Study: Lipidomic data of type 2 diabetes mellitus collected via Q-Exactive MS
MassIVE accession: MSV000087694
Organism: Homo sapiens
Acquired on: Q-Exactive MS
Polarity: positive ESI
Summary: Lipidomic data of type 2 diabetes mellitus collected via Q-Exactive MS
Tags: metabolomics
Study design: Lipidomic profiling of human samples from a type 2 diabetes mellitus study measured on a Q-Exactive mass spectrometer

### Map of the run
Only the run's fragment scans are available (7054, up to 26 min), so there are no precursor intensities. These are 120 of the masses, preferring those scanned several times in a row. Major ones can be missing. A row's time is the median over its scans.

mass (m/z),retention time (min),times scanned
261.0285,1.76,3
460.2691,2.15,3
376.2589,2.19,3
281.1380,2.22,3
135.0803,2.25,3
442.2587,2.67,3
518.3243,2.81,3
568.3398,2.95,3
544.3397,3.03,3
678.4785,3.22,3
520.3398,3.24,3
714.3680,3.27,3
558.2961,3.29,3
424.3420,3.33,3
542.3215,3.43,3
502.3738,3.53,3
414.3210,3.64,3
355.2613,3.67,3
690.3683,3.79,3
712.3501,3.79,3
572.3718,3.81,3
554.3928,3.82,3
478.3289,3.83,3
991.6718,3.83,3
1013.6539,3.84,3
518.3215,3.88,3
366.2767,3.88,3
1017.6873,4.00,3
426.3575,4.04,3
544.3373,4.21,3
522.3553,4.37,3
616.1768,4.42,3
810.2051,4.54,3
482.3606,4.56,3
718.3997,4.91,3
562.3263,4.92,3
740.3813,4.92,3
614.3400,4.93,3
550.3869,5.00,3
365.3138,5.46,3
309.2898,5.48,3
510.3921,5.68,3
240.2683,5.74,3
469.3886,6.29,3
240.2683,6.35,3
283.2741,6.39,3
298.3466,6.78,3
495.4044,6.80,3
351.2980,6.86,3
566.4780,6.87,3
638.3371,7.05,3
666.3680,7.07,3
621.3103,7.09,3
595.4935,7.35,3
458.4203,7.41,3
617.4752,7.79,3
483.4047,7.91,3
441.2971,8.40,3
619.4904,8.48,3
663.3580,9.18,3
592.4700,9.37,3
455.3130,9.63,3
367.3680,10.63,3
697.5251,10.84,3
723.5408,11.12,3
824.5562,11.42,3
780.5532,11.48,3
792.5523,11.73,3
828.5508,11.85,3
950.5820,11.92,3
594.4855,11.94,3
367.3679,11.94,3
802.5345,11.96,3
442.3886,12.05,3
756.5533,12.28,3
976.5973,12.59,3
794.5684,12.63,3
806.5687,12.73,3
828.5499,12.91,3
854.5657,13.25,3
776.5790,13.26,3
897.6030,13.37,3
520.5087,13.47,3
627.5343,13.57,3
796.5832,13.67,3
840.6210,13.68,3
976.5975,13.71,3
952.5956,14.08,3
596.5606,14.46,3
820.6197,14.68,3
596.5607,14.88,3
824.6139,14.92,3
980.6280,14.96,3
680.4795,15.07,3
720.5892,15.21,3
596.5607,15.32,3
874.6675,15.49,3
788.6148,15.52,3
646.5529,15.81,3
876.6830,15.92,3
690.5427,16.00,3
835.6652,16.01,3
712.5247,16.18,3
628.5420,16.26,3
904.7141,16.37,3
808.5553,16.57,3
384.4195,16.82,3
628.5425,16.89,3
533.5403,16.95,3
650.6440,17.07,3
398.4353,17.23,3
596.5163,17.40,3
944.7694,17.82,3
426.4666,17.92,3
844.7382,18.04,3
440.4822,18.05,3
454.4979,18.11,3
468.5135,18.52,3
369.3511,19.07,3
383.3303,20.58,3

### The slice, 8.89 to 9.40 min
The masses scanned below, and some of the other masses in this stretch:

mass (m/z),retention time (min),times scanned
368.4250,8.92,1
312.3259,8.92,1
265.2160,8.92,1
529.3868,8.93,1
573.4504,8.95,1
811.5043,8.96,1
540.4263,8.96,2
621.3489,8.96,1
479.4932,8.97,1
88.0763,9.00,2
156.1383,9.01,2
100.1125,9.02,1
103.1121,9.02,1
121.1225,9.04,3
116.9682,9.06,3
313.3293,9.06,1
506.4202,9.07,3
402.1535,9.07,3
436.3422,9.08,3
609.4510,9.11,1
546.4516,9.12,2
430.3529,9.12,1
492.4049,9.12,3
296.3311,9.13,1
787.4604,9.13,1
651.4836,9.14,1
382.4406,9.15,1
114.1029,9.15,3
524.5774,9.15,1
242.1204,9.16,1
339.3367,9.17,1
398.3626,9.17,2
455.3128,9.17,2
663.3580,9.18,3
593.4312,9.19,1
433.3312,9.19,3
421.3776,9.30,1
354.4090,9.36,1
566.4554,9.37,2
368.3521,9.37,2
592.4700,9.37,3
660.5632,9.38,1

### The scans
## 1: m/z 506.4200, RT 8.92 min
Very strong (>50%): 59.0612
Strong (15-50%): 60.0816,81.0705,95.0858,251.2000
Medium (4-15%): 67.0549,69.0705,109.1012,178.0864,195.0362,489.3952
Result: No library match. Formula: undetermined. Low-mass fragments fit 95.0858 C7H11+, 81.0705 C6H9+, 69.0705 C5H9+, 67.0549 C5H7+.

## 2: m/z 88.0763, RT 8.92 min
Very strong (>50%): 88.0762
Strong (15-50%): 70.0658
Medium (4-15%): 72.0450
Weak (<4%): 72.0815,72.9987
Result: C4H10NO+; most likely C4H9NO as [M+H]+. No structure assigned. Estimated probability 0.83.
Assigned peaks: 70.0658 C4H8N+ (H2O lost); 72.0450 C3H6NO+ (CH4 lost); 88.0762 C4H10NO+ (precursor)

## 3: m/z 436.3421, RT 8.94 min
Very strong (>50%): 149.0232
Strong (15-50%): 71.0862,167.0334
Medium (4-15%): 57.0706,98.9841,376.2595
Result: C26H46NO4+; most likely C26H42O4 as [M+NH4]+. No structure assigned. Estimated probability 0.89. Class: Benzene and substituted derivatives.
Assigned peaks: 57.0706 C4H9+; 71.0862 C5H11+; 149.0232 C8H5O3+; 167.0334 C8H7O4+
Structure candidates for C26H42O4 [M+NH4]+, most likely first: 0.11 Dinonyl phthalate, CCCCCCCCCOC(=O)c1ccccc1C(=O)OCCCCCCCCC; 0.05 Octyl decyl phthalate, CCCCCCCCCCOC(=O)c1ccccc1C(=O)OCCCCCCCC; 0.04 1-O-heptyl 2-O-undecyl benzene-1,2-dicarboxylate, CCCCCCCCCCCOC(=O)c1ccccc1C(=O)OCCCCCCC; 0.03 bis(2-ethylheptyl) benzene-1,2-dicarboxylate, CCCCCC(CC)COC(=O)c1ccccc1C(=O)OCC(CC)CCCCC; 0.77 something else

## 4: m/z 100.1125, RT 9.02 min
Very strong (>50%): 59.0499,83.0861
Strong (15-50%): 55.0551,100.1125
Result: Composition C6H14N+; not identified further. Estimated probability 0.97.
Assigned peaks: 55.0551 C4H7+ (C2H7N lost); 83.0861 C6H11+ (NH3 lost); 100.1125 C6H14N+ (precursor)

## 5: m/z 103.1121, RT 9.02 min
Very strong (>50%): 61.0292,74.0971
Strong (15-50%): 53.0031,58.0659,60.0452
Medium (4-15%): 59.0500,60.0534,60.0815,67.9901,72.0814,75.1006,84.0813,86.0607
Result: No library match. Formula: undetermined. Low-mass fragments fit 74.0971 C4H12N+, 72.0814 C4H10N+, 60.0815 C3H10N+.

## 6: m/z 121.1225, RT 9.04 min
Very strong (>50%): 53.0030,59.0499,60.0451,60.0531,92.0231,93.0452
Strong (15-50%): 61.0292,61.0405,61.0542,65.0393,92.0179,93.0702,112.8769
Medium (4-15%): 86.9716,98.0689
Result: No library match. Formula: undetermined.

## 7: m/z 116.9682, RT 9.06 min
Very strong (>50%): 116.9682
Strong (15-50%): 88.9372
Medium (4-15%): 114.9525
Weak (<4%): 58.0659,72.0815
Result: Reads as inorganic or metal-containing ion. Estimated probability 0.80.

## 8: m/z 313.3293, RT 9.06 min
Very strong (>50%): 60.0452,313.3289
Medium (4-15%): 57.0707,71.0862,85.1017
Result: Best ion formula, uncertain: C20H42NO+. The selected precursor is its M+1 isotope peak. Estimated probability 0.77.

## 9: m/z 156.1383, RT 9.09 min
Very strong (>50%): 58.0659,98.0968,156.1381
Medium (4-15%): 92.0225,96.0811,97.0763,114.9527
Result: Tentatively Triacetonamine, CC1(C)CC(=O)CC(C)(C)N1 (C9H17NO, [M+H]+). Estimated probability 0.66.
Assigned peaks: 58.0659 C3H8N+ (C6H10O lost); 96.0811 C6H10N+ (C3H8O lost); 98.0968 C6H12N+ (C3H6O lost); 156.1381 C9H18NO+ (precursor)
Structure candidates for C9H17NO [M+H]+, most likely first: 0.66 Triacetonamine, CC1(C)CC(=O)CC(C)(C)N1; 0.34 something else

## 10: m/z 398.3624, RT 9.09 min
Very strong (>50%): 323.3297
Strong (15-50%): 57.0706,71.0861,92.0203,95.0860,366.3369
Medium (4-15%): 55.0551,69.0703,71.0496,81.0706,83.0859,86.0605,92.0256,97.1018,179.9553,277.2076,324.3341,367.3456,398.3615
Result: C24H48NO3+; most likely C24H47NO3 as [M+H]+. No structure assigned.

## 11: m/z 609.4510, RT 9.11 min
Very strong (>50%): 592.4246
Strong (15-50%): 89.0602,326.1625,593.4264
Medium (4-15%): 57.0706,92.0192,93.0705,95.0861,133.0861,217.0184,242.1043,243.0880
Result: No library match. Formula: undetermined. Low-mass fragments fit 133.0861 C6H13O3+, 95.0861 C7H11+, 89.0602 C4H9O2+.

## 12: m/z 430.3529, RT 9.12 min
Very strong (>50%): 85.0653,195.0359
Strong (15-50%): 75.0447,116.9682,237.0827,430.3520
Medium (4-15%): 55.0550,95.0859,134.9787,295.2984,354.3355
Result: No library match. Formula: undetermined. Low-mass fragments fit 95.0859 C7H11+, 85.0653 C5H9O+, 75.0447 C3H7O2+.

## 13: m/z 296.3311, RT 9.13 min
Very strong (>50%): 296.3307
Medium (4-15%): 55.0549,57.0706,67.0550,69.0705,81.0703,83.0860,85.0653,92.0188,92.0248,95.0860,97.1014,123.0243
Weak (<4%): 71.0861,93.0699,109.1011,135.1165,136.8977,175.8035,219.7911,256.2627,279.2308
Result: Composition C20H42N+; not identified further. This scan alone may not settle the call. Estimated probability 0.95.
Assigned peaks: 55.0549 C4H7+; 57.0706 C4H9+; 67.0550 C5H7+; 69.0705 C5H9+; 71.0861 C5H11+; 81.0703 C6H9+; 83.0860 C6H11+; 95.0860 C7H11+; 97.1014 C7H13+; 109.1011 C8H13+; 296.3307 C20H42N+ (precursor)

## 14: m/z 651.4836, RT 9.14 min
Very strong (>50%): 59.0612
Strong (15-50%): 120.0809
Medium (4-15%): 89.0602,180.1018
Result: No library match. Formula: undetermined. Low-mass fragments fit 120.0809 C8H10N+, 89.0602 C4H9O2+.

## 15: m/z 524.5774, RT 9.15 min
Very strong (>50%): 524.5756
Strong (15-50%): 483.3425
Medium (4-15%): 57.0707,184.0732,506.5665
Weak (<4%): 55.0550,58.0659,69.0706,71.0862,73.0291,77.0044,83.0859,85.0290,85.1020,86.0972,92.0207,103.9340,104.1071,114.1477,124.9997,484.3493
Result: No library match. Formula: undetermined. Low-mass fragments fit 104.1071 C5H14NO+, 86.0972 C5H12N+, 85.1020 C6H13+, 85.0290 C4H5O2+, 83.0859 C6H11+, 73.0291 C3H5O2+, 71.0862 C5H11+, 69.0706 C5H9+.

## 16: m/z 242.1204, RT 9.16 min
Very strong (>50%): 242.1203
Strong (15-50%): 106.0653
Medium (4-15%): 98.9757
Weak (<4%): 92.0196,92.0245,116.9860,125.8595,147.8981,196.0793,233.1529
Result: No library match. Formula: undetermined. Neutral losses: C2H6O to 196.0793. Low-mass fragments fit 106.0653 C7H8N+.

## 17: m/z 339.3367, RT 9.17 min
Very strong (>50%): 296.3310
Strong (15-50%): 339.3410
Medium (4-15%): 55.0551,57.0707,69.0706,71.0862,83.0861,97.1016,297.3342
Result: [M+H]+ of C21H42N2O; a weak lead is [(Z)-icos-11-enyl]urea, CCCCCCCCC=CCCCCCCCCCCNC(N)=O or something close to it. Estimated probability 0.52. Class: Carboximidic acids and derivatives.
Assigned peaks: 55.0551 C4H7+; 57.0707 C4H9+; 69.0706 C5H9+; 71.0862 C5H11+; 83.0861 C6H11+; 97.1016 C7H13+; 296.3310 C20H42N+ (HNCO lost); 339.3410 C21H43N2O+ (precursor)

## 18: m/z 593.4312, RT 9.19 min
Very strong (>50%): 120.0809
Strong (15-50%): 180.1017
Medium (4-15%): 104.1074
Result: C37H57N2O4+; most likely C37H56N2O4 as [M+H]+. No structure assigned. Estimated probability 0.97.
Assigned peaks: 104.1074 C5H14NO+; 120.0809 C8H10N+; 180.1017 C10H14NO2+
Structure candidates for C37H56N2O4 [M+H]+, most likely first: 0.15 CCCCCCCCCCCCCCCCCC(=O)NC(Cc1ccccc1)C(=O)NC(Cc1ccccc1)C(=O)OC (in silico); 0.85 something else

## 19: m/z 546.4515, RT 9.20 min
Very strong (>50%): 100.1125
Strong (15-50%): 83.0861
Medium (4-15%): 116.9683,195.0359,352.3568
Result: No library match. Formula: undetermined. Low-mass fragments fit 100.1125 C6H14N+, 83.0861 C6H11+.

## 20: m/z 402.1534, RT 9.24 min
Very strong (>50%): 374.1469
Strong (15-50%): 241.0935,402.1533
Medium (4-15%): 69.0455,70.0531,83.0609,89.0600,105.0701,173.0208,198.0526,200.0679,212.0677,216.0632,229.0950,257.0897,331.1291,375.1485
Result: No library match. Formula: undetermined. Low-mass fragments fit 105.0701 C8H9+, 89.0600 C4H9O2+, 83.0609 C4H7N2+.

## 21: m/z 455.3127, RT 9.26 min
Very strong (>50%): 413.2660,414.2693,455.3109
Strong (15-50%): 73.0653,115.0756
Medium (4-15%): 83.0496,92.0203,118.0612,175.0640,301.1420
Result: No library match. Formula: undetermined. Neutral losses: C3H6 to 413.2660. Low-mass fragments fit 115.0756 C6H11O2+, 83.0496 C5H7O+, 73.0653 C4H9O+.

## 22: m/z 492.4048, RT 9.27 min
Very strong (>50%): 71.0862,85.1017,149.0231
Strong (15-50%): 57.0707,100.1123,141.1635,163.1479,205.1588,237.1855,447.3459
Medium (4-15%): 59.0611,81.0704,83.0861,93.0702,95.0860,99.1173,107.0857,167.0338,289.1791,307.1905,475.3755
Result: C30H54NO4+; most likely C30H50O4 as [M+NH4]+. No structure assigned. Estimated probability 0.75.
Assigned peaks: 57.0707 C4H9+; 71.0862 C5H11+; 81.0704 C6H9+; 83.0861 C6H11+; 85.1017 C6H13+; 93.0702 C7H9+; 95.0860 C7H11+; 99.1173 C7H15+; 107.0857 C8H11+; 141.1635 C10H21+; 149.0231 C8H5O3+; 163.1479 C12H19+; 167.0338 C8H7O4+; 205.1588 C14H21O+; 237.1855 C15H25O2+; 307.1905 C18H27O4+
Structure candidates for C30H50O4 [M+NH4]+, most likely first: 0.10 Diundecyl phthalate, CCCCCCCCCCCOC(=O)c1ccccc1C(=O)OCCCCCCCCCCC; 0.90 something else

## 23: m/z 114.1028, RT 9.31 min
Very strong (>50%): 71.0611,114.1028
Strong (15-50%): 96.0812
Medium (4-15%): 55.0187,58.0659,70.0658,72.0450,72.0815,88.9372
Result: C5H12N3+; most likely C5H11N3 as [M+H]+. No structure assigned. Estimated probability 0.73.
Assigned peaks: 58.0659 C3H8N+ (C2H4N2 lost); 70.0658 C4H8N+ (CH4N2 lost); 71.0611 C3H7N2+ (C2H5N lost); 72.0815 C4H10N+ (CH2N2 lost); 114.1028 C5H12N3+ (precursor)

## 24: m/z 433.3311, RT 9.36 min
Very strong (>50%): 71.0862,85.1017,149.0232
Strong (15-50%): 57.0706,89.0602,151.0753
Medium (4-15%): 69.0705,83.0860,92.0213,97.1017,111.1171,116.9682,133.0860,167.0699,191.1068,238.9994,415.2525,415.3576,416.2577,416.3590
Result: C27H45O4+; most likely C27H44O4 as [M+H]+. No structure assigned. Estimated probability 0.87. Class: Benzene and substituted derivatives.
Assigned peaks: 57.0706 C4H9+; 69.0705 C5H9+; 71.0862 C5H11+; 83.0860 C6H11+; 85.1017 C6H13+; 97.1017 C7H13+; 111.1171 C8H15+; 149.0232 C8H5O3+; 151.0753 C9H11O2+; 167.0699 C9H11O3+; 191.1068 C12H15O2+
Structure candidates for C27H44O4 [M+H]+, most likely first: 0.14 CC(C)CCCCCCCOC(=O)c1ccccc1C(=O)OCCCCCCC(C)C; 0.09 2-O-decyl 1-O-nonyl benzene-1,2-dicarboxylate, CCCCCCCCCCOC(=O)c1ccccc1C(=O)OCCCCCCCCC; 0.77 something else

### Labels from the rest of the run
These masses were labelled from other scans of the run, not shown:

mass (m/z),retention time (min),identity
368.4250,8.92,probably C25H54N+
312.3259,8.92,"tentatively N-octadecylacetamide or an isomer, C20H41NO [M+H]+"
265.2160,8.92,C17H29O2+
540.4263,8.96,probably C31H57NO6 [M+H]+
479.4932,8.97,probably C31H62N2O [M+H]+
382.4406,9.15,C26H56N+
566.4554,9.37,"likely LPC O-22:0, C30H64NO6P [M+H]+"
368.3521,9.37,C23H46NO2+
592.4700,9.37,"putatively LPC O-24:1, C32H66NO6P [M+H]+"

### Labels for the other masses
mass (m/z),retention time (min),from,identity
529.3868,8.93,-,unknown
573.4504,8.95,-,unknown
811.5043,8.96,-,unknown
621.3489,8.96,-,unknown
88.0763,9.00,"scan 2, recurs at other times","probably C4H9NO [M+H]+ (perhaps background, or a peak's tail)"
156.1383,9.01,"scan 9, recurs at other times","tentatively Triacetonamine, C9H17NO [M+H]+, usually a lab contaminant (perhaps background, or a peak's tail)"
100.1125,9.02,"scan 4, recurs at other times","C6H14N+ (perhaps background, or a peak's tail)"
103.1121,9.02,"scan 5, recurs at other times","unknown (perhaps background, or a peak's tail)"
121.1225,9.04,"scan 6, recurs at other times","unknown (perhaps background, or a peak's tail)"
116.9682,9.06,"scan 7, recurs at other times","probably an inorganic or metal-containing ion (perhaps background, or a peak's tail)"
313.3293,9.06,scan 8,perhaps an isotope peak of C20H42NO+
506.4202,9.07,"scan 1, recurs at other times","unknown (perhaps background, or a peak's tail)"
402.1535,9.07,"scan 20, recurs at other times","unknown (perhaps background, or a peak's tail)"
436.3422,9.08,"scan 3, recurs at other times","probably C26H42O4 [M+NH4]+ (perhaps background, or a peak's tail)"
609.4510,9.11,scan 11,unknown
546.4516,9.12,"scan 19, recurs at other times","unknown (perhaps background, or a peak's tail)"
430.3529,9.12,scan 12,unknown
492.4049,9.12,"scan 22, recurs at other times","probably C30H50O4 [M+NH4]+ (perhaps background, or a peak's tail)"
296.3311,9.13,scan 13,probably C20H42N+
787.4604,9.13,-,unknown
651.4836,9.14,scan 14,unknown
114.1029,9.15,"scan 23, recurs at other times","probably C5H11N3 [M+H]+ (perhaps background, or a peak's tail)"
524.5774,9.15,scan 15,unknown
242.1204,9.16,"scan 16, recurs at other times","unknown (perhaps background, or a peak's tail)"
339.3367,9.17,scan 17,"tentatively [(Z)-icos-11-enyl]urea or an isomer, C21H42N2O [M+H]+"
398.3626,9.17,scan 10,probably C24H47NO3 [M+H]+
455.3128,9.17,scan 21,unknown
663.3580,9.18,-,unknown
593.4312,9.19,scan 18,probably C37H56N2O4 [M+H]+
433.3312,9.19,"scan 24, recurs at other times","probably C27H44O4 [M+H]+ (perhaps background, or a peak's tail)"
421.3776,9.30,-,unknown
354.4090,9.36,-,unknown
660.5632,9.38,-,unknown